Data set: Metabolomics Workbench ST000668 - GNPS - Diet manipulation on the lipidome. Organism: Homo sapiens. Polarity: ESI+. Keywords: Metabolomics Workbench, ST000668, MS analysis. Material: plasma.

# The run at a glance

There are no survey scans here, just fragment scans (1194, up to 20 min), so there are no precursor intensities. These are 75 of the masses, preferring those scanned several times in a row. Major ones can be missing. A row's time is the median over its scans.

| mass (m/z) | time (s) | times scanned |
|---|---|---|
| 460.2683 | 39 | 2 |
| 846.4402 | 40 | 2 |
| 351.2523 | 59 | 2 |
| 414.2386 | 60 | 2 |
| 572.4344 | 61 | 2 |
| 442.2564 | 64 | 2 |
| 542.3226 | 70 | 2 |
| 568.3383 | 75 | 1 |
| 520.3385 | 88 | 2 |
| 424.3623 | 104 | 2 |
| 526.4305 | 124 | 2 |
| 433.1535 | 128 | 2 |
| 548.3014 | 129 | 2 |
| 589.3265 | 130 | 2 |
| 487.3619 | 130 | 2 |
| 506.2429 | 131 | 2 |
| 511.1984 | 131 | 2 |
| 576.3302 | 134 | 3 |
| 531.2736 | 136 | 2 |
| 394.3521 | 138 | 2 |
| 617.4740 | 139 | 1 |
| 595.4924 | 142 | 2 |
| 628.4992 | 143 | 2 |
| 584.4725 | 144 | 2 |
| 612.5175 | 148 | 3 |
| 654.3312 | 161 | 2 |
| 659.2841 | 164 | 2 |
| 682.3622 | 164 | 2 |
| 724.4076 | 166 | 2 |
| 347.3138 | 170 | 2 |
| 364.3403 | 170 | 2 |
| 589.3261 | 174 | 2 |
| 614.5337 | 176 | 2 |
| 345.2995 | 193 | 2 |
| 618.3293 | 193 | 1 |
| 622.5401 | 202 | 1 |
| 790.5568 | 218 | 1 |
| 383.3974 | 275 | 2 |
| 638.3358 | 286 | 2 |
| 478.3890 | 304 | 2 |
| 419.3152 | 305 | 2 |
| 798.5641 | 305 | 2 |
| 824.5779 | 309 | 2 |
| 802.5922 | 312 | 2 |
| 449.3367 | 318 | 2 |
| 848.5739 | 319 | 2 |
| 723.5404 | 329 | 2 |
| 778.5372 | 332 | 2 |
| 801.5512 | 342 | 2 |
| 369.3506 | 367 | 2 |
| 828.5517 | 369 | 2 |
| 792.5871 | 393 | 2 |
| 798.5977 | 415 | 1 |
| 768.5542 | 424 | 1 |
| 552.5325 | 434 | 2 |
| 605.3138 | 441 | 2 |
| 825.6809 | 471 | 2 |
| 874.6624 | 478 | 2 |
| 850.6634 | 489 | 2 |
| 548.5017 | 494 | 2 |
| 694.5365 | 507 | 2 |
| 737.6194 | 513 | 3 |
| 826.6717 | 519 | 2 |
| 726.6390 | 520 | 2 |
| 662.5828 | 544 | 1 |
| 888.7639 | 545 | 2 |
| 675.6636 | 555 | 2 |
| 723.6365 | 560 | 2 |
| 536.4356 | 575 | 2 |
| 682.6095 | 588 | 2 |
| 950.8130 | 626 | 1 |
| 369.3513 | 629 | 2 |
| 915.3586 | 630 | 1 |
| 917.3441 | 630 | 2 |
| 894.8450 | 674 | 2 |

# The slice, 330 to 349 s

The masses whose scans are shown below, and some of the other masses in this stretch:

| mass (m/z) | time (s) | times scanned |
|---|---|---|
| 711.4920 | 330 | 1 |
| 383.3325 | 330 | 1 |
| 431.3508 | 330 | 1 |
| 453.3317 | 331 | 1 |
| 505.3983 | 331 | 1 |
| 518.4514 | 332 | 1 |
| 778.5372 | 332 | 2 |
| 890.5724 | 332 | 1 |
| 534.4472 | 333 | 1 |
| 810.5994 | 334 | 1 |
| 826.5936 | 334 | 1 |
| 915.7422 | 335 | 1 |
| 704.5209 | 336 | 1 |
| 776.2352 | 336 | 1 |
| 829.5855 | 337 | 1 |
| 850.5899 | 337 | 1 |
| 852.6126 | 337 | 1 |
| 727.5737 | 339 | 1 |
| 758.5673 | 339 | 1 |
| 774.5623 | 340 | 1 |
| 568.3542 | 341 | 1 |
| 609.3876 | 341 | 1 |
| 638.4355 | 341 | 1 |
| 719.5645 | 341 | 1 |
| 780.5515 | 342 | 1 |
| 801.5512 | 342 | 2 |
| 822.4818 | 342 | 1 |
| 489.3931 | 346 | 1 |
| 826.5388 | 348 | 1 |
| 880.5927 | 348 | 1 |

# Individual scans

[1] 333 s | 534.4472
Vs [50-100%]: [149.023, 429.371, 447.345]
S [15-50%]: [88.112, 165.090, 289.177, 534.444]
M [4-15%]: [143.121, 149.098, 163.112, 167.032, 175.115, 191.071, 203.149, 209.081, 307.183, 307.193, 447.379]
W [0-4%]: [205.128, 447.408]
Composition C33H60NO4+; not identified further. (p = 0.94).
Peak assignments: 149.023 C8H5O3+; 163.112 C11H15O+; 165.090 C10H13O2+; 191.071 C11H11O3+; 209.081 C11H13O4+; 289.177 C18H25O3+; 429.371 C29H49O2+; 447.345 C28H47O4+; 447.379 C29H51O3+

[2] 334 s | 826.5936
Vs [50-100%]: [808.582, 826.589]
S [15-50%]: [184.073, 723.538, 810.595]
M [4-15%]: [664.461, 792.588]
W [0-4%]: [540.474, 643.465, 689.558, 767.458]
Tentatively the lipid PC 38:4;O (C46H84NO9P, [M+H]+). Another ion of the same compound would help confirm this. (p = 0.62).
Peak assignments: 184.073 C5H15NO4P+; 808.582 C46H83NO8P+; 826.589 C46H85NO9P+ precursor

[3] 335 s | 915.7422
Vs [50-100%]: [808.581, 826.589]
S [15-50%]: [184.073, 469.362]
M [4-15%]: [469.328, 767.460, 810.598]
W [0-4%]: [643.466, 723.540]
Ion formula probably C58H100NaO6+. Another ion of the same compound would help confirm this. Much of the strong signal is not assigned to this ion.

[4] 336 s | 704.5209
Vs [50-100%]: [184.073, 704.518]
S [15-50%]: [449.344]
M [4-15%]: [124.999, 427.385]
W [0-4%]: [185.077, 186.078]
Level 3: PC 30:1 | C38H74NO8P | [M+H]+. Sum composition; the individual chains are not resolved.
Peak assignments: 124.999 C2H6O4P+; 184.073 C5H15NO4P+; 704.518 C38H75NO8P+ precursor

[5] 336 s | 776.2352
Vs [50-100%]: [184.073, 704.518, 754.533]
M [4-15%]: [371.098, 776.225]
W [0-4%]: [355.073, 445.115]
Reads as siloxane background ion. This scan alone may not settle the call. (p = 0.93)

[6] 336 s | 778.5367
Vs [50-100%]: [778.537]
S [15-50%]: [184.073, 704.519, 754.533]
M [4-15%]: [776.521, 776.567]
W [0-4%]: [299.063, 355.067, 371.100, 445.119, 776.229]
Level 3: PC 36:6 | C44H76NO8P | [M+H]+. Sum composition; the individual chains are not resolved.
Peak assignments: 184.073 C5H15NO4P+; 778.537 C44H77NO8P+ precursor

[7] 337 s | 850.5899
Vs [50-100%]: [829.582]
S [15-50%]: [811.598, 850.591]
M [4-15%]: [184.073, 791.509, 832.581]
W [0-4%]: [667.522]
Ion formula probably C46H84NNaO9P+. The selected precursor is its M+2 isotope peak.

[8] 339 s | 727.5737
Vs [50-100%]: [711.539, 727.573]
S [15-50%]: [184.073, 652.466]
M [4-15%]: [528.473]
Lipid: SM 36:3;O2 (C41H79N2O6P, [M+H]+).
Peak assignments: 184.073 C5H15NO4P+; 711.539 C40H76N2O6P+; 727.573 C41H80N2O6P+ precursor

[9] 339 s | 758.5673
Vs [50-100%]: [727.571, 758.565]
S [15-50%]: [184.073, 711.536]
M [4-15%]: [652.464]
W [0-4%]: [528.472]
Composition C42H81NO8P+; not identified further.

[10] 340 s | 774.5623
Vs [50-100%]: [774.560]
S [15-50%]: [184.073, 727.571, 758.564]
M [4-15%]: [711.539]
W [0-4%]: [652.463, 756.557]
Ion formula probably C42H81NO9P+.

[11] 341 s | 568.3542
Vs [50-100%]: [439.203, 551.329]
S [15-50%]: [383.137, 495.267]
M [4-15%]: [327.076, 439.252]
Likely formula C34H47O4P ([M+NH4]+, ion C34H51NO4P+). (p = 0.90).
Peak assignments: 327.076 C18H16O4P+; 439.203 C26H32O4P+; 495.267 C30H40O4P+; 551.329 C34H48O4P+
Structure candidates for C34H47O4P [M+NH4]+, most likely first: 0.22 bis(2,4-ditert-butylphenyl) phenyl phosphate, CC(C)(C)c1ccc(OP(=O)(Oc2ccccc2)Oc2ccc(C(C)(C)C)cc2C(C)(C)C)c(C(C)(C)C)c1; 0.12 CC(C)(C)c1ccc(OP(=O)(Oc2ccc(C(C)(C)C)cc2)Oc2ccc(C(C)(C)C)cc2C(C)(C)C)cc1 (in silico); 0.66 none of these

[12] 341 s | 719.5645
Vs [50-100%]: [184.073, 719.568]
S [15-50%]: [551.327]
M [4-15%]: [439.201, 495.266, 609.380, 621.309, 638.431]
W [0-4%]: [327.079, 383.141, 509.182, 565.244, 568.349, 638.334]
Ion formula probably C39H80N2O7P+. This scan alone may not settle the call.

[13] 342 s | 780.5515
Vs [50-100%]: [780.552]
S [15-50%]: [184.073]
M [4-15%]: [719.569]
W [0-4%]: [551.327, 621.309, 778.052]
Ion formula probably C42H80NNaO8P+. Another ion of the same compound would help confirm this. (p = 0.86)

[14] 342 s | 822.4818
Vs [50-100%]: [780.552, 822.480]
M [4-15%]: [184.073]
Ion formula probably C48H69KN3O6+. Another ion of the same compound would help confirm this. Much of the strong signal is not assigned to this ion.

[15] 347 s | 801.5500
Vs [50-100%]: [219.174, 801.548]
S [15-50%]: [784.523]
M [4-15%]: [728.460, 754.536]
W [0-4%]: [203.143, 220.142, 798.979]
Tentatively Irganox 3114, CC(C)(C)c1cc(Cn2c(=O)n(Cc3cc(C(C)(C)C)c(O)c(C(C)(C)C)c3)c(=O)n(Cc3cc(C(C)(C)C)c(O)c(C(C)(C)C)c3)c2=O)cc(C(C)(C)C)c1O (C48H69N3O6, [M+NH4]+). (p = 0.66).
Peak assignments: 219.174 C15H23O+; 728.460 C44H62N3O6+; 784.523 C48H70N3O6+; 801.548 C48H73N4O6+ precursor
Structure candidates for C48H69N3O6 [M+NH4]+, most likely first: 0.66 Irganox 3114, CC(C)(C)c1cc(Cn2c(=O)n(Cc3cc(C(C)(C)C)c(O)c(C(C)(C)C)c3)c(=O)n(Cc3cc(C(C)(C)C)c(O)c(C(C)(C)C)c3)c2=O)cc(C(C)(C)C)c1O; 0.34 none of these

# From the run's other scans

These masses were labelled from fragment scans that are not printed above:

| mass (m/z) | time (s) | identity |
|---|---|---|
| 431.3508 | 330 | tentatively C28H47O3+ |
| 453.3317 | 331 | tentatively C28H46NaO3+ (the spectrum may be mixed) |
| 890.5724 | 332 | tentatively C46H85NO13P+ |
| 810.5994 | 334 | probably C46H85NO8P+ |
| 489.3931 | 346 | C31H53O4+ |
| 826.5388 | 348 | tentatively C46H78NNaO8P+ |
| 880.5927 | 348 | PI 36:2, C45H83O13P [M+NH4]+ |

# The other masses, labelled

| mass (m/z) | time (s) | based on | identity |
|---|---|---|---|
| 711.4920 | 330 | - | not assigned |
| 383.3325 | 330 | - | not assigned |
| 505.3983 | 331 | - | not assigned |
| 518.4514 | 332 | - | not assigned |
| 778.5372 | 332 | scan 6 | PC 36:6, C44H76NO8P [M+H]+ |
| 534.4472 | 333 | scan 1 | C33H60NO4+ |
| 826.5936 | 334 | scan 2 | tentatively PC 38:4;O, C46H84NO9P [M+H]+ |
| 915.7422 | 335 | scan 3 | tentatively C58H100NaO6+ (the spectrum may be mixed) |
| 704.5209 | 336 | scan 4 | PC 30:1, C38H74NO8P [M+H]+ |
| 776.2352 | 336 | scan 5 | probably a siloxane background ion |
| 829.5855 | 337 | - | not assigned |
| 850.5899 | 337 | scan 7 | perhaps an isotope peak of C46H84NNaO9P+ |
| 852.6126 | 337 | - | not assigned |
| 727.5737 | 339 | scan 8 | SM 36:3;O2, C41H79N2O6P [M+H]+ |
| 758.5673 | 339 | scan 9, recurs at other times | probably C42H81NO8P+ (perhaps background, or a peak's tail) |
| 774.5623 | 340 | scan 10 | tentatively C42H81NO9P+ |
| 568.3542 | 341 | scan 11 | probably C34H47O4P [M+NH4]+ |
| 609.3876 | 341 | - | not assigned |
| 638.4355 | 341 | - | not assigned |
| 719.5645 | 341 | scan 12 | tentatively C39H80N2O7P+ |
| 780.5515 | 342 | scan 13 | tentatively C42H80NNaO8P+ |
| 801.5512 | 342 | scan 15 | tentatively Irganox 3114, C48H69N3O6 [M+NH4]+, usually a lab contaminant |
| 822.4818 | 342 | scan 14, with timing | probably [M+K]+ of the molecule that gives 801.5512 (tentatively Irganox 3114), usually a lab contaminant |

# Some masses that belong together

- At 342 s, 2 masses probably come from one molecule, tentatively Irganox 3114 (C48H69N3O6), usually a lab contaminant: 801.5512 [M+NH4]+ and 822.4818 [M+K]+.